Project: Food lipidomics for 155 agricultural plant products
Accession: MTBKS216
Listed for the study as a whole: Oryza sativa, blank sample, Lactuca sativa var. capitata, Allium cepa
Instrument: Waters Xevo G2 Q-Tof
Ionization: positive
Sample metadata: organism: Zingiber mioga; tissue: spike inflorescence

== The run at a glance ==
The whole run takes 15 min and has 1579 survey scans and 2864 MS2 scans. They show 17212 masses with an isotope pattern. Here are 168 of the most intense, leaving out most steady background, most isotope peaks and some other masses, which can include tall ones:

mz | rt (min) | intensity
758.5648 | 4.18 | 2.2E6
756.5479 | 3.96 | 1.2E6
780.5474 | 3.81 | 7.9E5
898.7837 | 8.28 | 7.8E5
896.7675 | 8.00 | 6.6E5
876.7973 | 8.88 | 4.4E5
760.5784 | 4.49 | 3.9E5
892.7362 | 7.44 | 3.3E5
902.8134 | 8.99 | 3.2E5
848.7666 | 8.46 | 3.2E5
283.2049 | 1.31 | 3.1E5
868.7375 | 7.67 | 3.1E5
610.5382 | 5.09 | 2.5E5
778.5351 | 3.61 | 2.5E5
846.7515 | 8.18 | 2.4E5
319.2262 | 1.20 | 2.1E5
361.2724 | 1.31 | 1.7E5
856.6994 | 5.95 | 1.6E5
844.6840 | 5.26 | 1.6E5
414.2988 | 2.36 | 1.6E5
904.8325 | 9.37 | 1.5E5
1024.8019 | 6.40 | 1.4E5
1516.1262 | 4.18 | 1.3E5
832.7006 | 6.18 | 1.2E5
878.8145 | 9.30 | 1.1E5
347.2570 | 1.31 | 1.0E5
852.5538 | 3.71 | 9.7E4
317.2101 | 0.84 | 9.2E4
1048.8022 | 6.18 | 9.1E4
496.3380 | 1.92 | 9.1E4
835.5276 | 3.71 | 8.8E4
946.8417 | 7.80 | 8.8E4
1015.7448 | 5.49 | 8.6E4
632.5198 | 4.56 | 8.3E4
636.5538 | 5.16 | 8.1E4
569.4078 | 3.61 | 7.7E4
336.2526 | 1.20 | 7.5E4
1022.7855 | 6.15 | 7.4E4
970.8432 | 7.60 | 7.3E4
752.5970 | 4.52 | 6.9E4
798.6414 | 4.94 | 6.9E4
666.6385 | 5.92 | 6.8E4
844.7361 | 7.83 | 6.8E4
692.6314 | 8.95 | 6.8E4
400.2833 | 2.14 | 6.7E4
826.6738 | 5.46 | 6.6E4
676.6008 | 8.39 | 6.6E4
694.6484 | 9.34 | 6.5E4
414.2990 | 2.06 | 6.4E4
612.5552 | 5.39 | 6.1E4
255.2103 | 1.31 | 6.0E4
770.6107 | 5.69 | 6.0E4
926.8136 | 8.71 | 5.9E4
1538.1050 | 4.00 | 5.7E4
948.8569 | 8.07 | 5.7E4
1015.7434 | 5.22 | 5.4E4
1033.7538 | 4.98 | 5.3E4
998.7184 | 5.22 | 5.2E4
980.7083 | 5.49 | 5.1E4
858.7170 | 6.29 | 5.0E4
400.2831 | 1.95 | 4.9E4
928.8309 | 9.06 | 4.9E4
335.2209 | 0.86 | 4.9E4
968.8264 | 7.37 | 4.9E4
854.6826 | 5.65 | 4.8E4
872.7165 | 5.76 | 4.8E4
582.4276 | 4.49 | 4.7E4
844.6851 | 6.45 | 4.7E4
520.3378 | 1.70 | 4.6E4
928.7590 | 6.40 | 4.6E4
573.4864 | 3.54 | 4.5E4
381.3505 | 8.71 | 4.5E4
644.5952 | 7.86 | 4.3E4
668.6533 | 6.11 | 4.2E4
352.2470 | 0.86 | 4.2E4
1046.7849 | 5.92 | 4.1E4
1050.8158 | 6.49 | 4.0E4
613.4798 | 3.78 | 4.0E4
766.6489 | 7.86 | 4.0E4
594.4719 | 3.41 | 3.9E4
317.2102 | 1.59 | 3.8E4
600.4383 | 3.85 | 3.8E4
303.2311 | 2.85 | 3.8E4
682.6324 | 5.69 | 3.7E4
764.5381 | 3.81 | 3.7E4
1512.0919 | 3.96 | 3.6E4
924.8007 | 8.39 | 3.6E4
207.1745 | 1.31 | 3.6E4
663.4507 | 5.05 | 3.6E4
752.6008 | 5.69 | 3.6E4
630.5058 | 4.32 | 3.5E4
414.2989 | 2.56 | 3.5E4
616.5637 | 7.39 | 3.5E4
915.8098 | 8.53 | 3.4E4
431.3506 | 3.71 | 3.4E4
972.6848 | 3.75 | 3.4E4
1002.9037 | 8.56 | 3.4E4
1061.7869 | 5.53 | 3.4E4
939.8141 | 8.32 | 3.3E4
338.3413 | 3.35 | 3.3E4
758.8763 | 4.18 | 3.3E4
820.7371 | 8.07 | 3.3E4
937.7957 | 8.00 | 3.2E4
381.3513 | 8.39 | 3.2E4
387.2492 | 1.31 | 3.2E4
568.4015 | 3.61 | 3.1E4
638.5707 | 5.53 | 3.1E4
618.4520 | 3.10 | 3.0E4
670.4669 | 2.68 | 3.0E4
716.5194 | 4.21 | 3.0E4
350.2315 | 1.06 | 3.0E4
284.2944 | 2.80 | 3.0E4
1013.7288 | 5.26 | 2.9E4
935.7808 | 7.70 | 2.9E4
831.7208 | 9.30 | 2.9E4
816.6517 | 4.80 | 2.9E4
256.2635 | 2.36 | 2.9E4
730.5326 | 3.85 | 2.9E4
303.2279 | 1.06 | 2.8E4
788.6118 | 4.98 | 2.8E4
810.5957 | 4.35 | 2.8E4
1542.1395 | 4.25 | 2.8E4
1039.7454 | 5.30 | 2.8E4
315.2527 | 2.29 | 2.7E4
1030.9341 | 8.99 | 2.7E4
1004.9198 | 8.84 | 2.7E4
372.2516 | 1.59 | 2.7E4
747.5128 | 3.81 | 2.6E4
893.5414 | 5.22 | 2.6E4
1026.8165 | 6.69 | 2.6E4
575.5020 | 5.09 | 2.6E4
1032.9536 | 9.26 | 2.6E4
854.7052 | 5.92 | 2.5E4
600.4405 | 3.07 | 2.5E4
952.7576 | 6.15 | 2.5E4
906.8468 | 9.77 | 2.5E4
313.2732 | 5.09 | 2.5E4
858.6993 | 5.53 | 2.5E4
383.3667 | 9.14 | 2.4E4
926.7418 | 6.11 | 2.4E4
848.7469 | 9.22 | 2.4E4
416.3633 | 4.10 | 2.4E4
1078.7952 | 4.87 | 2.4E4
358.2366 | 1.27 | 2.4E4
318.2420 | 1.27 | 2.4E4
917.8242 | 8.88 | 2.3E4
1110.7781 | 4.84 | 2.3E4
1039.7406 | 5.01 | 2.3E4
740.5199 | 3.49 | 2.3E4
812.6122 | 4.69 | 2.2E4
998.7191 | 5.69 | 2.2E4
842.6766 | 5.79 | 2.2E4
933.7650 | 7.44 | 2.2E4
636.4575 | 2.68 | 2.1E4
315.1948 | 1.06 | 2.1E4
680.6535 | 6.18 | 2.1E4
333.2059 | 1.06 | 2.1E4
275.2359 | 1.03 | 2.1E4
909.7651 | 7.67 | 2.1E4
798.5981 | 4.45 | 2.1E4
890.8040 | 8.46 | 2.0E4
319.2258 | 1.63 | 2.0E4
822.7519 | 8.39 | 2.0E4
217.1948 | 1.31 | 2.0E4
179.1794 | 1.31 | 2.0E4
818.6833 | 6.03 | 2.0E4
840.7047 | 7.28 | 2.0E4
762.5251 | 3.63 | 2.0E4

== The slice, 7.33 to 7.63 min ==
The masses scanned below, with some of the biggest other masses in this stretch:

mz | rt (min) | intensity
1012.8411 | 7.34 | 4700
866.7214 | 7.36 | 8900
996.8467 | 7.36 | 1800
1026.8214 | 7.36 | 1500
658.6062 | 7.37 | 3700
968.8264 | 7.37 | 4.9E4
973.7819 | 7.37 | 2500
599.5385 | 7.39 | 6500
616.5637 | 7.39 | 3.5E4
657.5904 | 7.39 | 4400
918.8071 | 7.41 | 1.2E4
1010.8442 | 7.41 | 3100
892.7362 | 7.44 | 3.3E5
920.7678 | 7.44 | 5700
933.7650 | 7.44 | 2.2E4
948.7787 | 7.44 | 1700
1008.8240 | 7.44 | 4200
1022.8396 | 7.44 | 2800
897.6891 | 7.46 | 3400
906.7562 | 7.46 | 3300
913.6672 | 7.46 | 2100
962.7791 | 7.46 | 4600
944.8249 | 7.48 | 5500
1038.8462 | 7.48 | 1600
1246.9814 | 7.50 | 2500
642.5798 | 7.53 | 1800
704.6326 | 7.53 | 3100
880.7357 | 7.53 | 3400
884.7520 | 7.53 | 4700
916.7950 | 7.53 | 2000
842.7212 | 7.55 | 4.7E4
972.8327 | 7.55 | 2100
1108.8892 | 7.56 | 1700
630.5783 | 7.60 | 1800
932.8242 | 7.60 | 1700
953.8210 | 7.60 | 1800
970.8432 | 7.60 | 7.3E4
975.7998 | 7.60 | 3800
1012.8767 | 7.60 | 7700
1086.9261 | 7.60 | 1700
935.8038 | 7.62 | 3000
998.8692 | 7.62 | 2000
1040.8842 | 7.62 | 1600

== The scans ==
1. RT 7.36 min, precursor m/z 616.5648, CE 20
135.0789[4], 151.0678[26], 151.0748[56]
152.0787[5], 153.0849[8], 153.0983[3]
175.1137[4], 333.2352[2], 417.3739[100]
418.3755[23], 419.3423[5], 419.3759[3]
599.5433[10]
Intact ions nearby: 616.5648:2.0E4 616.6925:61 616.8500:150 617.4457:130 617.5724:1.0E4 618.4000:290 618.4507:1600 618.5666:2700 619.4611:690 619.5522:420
Formula candidates: C40H74NO3+ 0.59. Under C40H74NO3+: assigned product ions: 599.5433 C40H71O3+, 417.3739 C28H49O2+, 151.0748 C9H11O2+.

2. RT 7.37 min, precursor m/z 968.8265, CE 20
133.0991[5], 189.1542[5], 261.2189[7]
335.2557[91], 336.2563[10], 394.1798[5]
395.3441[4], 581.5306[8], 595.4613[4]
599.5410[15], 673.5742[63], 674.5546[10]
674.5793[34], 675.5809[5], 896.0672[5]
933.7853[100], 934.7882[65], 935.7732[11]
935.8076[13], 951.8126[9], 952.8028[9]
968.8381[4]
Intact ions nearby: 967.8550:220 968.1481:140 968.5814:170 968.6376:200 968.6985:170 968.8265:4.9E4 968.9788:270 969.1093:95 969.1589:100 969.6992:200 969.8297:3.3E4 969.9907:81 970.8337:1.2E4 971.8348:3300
Tentative composition C61H110NO7+.
Annotated peaks:
  m/z 581.5306 C40H69O2+
  m/z 599.5410 C40H71O3+
  m/z 673.5742 C43H77O5+
  m/z 933.7853 C61H105O6+ (loss of H2O + NH3)
  m/z 934.7882 C60H104NO6+
  m/z 968.8381 precursor

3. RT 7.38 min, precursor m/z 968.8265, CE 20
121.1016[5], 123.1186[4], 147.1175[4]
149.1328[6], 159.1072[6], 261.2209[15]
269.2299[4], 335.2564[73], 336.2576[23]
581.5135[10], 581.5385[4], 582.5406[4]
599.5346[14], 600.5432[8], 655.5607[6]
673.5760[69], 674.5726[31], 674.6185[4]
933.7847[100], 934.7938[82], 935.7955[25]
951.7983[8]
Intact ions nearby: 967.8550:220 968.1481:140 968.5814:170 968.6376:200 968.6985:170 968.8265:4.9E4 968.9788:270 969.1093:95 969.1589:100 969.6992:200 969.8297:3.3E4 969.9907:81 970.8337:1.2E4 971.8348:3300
Tentative composition C61H110NO7+.
Annotated peaks:
  m/z 121.1016 C9H13+
  m/z 147.1175 C11H15+
  m/z 149.1328 C11H17+
  m/z 261.2209 C18H29O+
  m/z 335.2564 C21H35O3+
  m/z 581.5135 C36H69O5+
  m/z 673.5760 C43H77O5+
  m/z 674.5726 C42H76NO5+
  m/z 934.7938 C61H106O6+•
  m/z 951.7983 C61H107O7+ (loss of NH3)

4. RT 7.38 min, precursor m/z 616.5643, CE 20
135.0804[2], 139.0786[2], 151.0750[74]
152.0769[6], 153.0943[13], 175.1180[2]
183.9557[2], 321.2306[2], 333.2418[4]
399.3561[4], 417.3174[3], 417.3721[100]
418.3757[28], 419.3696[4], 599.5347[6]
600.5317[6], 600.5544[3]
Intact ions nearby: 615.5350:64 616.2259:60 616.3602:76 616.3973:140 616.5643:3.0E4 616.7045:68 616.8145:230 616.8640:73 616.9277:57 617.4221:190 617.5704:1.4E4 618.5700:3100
Formula candidates: C40H74NO3+ 0.90. Under C40H74NO3+: fragments: 600.5317 C39H70NO3+, 417.3721 C28H49O2+, 151.0750 C9H11O2+.

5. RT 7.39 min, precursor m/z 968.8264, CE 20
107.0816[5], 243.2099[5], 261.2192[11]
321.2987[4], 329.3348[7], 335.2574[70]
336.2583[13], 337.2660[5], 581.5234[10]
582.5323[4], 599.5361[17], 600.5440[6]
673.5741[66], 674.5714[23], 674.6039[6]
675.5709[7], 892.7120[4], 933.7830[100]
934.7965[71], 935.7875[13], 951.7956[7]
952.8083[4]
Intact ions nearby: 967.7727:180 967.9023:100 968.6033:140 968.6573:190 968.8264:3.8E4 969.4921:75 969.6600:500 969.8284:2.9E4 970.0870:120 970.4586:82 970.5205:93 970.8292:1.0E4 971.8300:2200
Tentative composition C61H110NO7+.
Annotated peaks:
  m/z 243.2099 C18H27+
  m/z 335.2574 C21H35O3+
  m/z 673.5741 C43H77O5+
  m/z 674.5714 C42H76NO5+
  m/z 934.7965 C61H106O6+•

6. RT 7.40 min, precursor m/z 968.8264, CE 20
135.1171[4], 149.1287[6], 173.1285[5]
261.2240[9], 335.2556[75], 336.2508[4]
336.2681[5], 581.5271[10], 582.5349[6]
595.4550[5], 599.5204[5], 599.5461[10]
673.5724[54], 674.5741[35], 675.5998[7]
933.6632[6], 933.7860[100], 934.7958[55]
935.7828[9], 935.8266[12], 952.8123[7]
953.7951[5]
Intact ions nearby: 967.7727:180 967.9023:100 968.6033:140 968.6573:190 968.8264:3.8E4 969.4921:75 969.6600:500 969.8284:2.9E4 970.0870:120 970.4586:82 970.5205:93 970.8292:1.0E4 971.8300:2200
Tentative composition C61H110NO7+.
Annotated peaks:
  m/z 336.2681 C24H34N+
  m/z 581.5271 C40H69O2+
  m/z 595.4550 C35H63O7+
  m/z 674.5741 C42H76NO5+
  m/z 933.7860 C61H105O6+ (loss of H2O + NH3)
  m/z 934.7958 C61H106O6+•

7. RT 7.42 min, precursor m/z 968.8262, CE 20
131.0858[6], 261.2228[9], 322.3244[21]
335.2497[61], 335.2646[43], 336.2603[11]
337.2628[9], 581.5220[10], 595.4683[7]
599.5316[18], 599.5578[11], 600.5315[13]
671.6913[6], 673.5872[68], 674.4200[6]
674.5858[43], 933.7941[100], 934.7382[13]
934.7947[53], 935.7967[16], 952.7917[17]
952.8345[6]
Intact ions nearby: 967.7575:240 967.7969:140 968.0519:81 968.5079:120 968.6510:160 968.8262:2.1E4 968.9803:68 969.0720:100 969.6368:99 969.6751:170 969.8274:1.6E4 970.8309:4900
Mass differences fit H2O + NH3 to 933.7941. Small ions: 131.0858 C10H11+.

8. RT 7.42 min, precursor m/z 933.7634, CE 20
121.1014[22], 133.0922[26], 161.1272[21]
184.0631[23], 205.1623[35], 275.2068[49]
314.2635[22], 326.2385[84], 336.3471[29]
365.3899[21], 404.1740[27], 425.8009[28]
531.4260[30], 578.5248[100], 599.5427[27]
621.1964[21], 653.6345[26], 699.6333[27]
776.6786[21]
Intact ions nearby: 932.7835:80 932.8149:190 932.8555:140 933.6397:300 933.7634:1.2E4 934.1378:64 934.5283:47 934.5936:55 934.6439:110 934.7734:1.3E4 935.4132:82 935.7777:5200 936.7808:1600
Ion formula C59H101N2O6+; adduct and structure open. This ion alone may not settle the call.

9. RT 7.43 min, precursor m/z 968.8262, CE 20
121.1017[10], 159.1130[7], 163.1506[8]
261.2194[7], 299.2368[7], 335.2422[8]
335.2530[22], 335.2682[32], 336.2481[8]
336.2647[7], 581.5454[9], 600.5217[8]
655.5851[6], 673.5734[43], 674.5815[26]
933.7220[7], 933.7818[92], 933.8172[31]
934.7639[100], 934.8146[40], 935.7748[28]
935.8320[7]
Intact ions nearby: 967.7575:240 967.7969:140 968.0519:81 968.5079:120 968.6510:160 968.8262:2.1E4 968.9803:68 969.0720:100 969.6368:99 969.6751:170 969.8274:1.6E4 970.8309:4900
Small ions: 159.1130 C7H15N2O2+, 121.1017 C9H13+.

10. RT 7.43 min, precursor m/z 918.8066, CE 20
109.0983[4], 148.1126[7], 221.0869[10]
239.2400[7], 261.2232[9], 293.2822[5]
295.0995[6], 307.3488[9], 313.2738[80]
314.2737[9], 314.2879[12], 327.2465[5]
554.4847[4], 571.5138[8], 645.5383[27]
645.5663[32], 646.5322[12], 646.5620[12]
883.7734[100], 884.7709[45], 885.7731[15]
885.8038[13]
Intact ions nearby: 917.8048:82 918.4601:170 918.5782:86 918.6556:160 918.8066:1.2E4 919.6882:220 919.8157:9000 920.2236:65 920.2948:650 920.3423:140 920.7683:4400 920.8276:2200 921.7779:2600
Mass differences fit H2O + NH3 to 883.7734. Small ions: 148.1126 C10H14N+.

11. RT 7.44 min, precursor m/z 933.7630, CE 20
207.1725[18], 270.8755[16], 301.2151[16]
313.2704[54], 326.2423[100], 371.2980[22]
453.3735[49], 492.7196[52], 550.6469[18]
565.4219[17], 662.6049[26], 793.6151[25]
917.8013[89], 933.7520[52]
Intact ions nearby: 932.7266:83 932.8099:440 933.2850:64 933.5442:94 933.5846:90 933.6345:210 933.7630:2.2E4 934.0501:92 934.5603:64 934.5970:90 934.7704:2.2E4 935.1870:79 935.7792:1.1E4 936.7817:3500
Ion formula C59H101N2O6+; adduct and structure open. This ion alone may not settle the call.

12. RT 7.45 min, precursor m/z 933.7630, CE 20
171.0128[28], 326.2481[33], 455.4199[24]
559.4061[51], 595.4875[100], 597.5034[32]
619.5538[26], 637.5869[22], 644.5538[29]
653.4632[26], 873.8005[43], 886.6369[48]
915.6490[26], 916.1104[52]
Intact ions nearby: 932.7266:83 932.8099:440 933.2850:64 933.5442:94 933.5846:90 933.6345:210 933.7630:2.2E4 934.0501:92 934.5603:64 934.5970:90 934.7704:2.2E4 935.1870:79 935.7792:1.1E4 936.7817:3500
Tentative composition C59H101N2O6+. This ion alone may not settle the call.

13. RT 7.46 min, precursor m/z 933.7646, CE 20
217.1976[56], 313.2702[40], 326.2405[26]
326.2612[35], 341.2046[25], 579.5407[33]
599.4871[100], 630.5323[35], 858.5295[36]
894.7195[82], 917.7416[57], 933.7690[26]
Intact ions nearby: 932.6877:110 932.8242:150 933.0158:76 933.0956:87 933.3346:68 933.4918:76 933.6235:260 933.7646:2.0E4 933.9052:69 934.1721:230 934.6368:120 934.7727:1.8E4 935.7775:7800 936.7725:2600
Tentative composition C59H101N2O6+. This ion alone may not settle the call.

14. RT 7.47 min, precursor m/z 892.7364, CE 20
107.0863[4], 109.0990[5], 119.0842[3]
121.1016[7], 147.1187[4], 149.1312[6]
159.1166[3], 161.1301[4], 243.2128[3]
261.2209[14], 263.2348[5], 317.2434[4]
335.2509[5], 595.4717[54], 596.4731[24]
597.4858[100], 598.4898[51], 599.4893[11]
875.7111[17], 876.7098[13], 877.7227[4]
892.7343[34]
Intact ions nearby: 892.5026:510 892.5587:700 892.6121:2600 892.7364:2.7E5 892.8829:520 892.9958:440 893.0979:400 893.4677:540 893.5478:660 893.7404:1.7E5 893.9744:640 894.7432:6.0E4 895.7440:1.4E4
[M+NH4]+ of TG 54:8, C57H94O6 (rule-based lipid annotation).
Annotated peaks:
  m/z 121.1016 C9H13+
  m/z 261.2209 C18H29O+
  m/z 595.4717 C39H63O4+
  m/z 597.4858 C39H65O4+
  m/z 875.7111 C57H95O6+ (loss of NH3)
  m/z 876.7098 C56H94NO6+ (loss of CH4)
  m/z 892.7343 precursor

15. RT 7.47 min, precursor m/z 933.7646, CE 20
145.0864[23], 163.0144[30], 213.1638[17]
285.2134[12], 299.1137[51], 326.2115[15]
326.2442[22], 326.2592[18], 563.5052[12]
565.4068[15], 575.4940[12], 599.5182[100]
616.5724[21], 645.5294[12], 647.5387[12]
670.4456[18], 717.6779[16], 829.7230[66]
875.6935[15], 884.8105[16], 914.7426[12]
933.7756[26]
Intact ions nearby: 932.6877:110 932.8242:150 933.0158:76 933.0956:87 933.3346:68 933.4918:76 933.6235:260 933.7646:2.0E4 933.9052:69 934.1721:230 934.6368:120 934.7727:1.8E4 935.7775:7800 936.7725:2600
Tentative composition C59H101N2O6+. This ion alone may not settle the call.
Annotated peaks:
  m/z 145.0864 C7H13O3+
  m/z 213.1638 C16H21+
  m/z 299.1137 C17H17NO4+•
  m/z 326.2115 C21H28NO2+
  m/z 326.2592 C23H34O+•
  m/z 563.5052 C36H67O4+
  m/z 575.4940 C39H63N2O+
  m/z 645.5294 C40H71NO5+•
  m/z 717.6779 C47H89O4+
  m/z 829.7230 C55H93N2O3+
  m/z 914.7426 C59H98N2O5+•
  m/z 933.7756 precursor

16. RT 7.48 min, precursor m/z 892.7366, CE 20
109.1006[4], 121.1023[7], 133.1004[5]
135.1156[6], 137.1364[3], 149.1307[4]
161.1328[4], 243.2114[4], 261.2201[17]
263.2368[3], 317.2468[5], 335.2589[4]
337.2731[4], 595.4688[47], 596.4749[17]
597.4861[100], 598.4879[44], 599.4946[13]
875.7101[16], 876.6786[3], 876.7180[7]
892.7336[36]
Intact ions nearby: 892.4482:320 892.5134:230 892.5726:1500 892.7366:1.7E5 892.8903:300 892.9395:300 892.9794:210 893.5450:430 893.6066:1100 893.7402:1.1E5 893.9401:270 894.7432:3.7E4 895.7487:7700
triacylglycerol; TG 54:8; C57H94O6; [M+NH4]+.
Annotated peaks:
  m/z 109.1006 C8H13+
  m/z 133.1004 C10H13+
  m/z 261.2201 C18H29O+
  m/z 317.2468 C21H33O2+
  m/z 335.2589 C21H35O3+
  m/z 595.4688 C39H63O4+
  m/z 597.4861 C39H65O4+
  m/z 875.7101 C57H95O6+ (loss of NH3)
  m/z 892.7336 precursor

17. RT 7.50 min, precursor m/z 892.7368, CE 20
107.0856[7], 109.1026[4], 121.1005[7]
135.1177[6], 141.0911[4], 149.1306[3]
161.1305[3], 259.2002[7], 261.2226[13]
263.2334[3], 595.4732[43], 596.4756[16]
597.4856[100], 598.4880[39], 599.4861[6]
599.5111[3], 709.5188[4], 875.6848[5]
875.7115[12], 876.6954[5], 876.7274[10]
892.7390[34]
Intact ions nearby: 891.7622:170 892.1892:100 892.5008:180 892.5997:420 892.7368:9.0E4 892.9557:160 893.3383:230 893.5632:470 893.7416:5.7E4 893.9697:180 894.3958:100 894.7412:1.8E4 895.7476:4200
Lipid: TG 54:8 (C57H94O6, [M+NH4]+). Sum composition; the individual chains are not resolved.
Annotated peaks:
  m/z 107.0856 C8H11+
  m/z 121.1005 C9H13+
  m/z 135.1177 C10H15+
  m/z 261.2226 C18H29O+
  m/z 595.4732 C39H63O4+
  m/z 597.4856 C39H65O4+
  m/z 875.7115 C57H95O6+ (loss of NH3)
  m/z 892.7390 precursor

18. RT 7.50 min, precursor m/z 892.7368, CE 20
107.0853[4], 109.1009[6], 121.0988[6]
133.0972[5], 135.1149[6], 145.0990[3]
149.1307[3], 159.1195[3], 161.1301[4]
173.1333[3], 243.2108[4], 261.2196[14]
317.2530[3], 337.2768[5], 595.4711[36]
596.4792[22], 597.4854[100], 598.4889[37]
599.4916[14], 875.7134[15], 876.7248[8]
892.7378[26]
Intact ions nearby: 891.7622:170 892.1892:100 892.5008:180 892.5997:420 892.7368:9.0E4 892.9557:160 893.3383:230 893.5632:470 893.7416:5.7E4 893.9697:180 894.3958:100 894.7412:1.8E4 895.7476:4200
Level 3: TG 54:8 | C57H94O6 | [M+NH4]+.
Annotated peaks:
  m/z 107.0853 C8H11+
  m/z 109.1009 C8H13+
  m/z 595.4711 C39H63O4+
  m/z 596.4792 C39H64O4+•
  m/z 597.4854 C39H65O4+
  m/z 875.7134 C57H95O6+ (loss of NH3)
  m/z 892.7378 precursor

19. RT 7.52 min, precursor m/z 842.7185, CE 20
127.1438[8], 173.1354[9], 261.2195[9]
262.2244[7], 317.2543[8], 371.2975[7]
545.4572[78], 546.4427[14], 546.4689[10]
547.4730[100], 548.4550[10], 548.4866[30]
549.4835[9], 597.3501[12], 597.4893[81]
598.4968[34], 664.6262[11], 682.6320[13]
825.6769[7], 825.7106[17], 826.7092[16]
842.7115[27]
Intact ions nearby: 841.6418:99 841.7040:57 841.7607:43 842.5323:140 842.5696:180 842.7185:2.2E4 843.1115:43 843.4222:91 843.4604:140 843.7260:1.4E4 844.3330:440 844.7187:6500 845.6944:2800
Ion formula C53H96NO6+; adduct and structure open. Likely class: Glycerolipids.
Annotated peaks:
  m/z 545.4572 C35H61O4+
  m/z 547.4730 C35H63O4+
  m/z 548.4866 C31H66NO6+
  m/z 597.4893 C39H65O4+
  m/z 598.4968 C39H66O4+•
  m/z 664.6262 C42H82NO4+
  m/z 682.6320 C42H84NO5+
  m/z 826.7092 C53H94O6+•

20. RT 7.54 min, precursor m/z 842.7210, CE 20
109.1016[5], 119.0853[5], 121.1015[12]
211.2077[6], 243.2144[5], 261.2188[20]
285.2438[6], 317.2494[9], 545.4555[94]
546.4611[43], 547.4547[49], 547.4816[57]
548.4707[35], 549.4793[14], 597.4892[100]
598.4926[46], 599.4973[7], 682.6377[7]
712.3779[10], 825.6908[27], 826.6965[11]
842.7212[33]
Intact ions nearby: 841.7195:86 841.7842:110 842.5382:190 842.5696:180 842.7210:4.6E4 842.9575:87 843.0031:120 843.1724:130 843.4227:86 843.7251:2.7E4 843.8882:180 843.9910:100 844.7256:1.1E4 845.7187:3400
Ion formula C53H96NO6+; adduct and structure open. Likely class: Glycerolipids.
Annotated peaks:
  m/z 109.1016 C8H13+
  m/z 119.0853 C9H11+
  m/z 121.1015 C9H13+
  m/z 285.2438 C17H33O3+
  m/z 317.2494 C21H33O2+
  m/z 545.4555 C35H61O4+
  m/z 597.4892 C39H65O4+
  m/z 682.6377 C42H84NO5+
  m/z 842.7212 precursor

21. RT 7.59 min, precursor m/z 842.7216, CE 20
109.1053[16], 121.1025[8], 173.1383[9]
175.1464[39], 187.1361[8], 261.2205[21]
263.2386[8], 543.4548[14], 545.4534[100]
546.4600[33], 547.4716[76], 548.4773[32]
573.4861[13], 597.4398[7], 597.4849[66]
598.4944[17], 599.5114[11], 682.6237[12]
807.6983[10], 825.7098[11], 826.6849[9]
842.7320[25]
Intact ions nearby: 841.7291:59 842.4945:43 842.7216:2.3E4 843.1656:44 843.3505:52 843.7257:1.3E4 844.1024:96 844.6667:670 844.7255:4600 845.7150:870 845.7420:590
[M+NH4]+ of TG 50:5, C53H92O6 (rule-based lipid annotation).
Annotated peaks:
  m/z 261.2205 C18H29O+
  m/z 545.4534 C35H61O4+
  m/z 547.4716 C35H63O4+
  m/z 573.4861 C37H65O4+
  m/z 597.4849 C39H65O4+
  m/z 598.4944 C39H66O4+•
  m/z 682.6237 C46H82O3+•
  m/z 842.7320 precursor

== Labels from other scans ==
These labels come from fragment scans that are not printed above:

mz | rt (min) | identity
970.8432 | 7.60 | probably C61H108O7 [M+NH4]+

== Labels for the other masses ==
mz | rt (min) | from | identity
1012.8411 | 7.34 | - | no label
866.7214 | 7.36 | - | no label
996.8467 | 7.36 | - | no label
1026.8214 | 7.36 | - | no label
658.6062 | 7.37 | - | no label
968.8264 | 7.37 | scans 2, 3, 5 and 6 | tentatively C61H110NO7+
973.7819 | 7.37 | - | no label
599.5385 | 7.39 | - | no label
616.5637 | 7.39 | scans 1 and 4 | no label
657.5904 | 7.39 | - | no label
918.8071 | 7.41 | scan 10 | no label
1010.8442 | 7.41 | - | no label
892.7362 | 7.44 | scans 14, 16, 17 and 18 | TG 54:8, C57H94O6 [M+NH4]+
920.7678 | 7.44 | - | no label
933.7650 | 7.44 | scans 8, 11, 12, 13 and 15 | probably C59H101N2O6+
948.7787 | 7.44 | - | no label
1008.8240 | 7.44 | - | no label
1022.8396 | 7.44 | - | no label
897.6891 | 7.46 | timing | probably [M+Na]+ of the molecule that gives 892.7362 (TG 54:8)
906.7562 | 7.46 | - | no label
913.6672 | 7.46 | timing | probably [M+K]+ of the molecule that gives 892.7362 (TG 54:8)
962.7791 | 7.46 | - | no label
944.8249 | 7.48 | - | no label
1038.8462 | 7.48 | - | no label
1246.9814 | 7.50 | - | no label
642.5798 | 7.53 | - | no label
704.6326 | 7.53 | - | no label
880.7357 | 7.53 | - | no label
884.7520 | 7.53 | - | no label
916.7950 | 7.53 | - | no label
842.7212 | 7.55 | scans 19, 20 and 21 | TG 50:5, C53H92O6 [M+NH4]+
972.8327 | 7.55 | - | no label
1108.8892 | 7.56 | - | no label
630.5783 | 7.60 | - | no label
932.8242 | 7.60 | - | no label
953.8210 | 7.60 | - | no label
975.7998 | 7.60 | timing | probably [M+Na]+ of the molecule that gives 970.8432 (C61H108O7)
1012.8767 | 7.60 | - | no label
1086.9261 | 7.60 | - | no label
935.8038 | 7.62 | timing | probably [M+H-H2O]+ of the molecule that gives 970.8432 (C61H108O7)
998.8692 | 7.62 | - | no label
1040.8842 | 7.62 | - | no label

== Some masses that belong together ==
- At 7.44 min, 3 masses probably come from one molecule, TG 54:8 (C57H94O6): 892.7362 [M+NH4]+, 897.6891 [M+Na]+ and 913.6672 [M+K]+.
- At 7.60 min, 3 masses probably come from one molecule, C61H108O7: 970.8432 [M+NH4]+, 975.7998 [M+Na]+ and 935.8038 [M+H-H2O]+.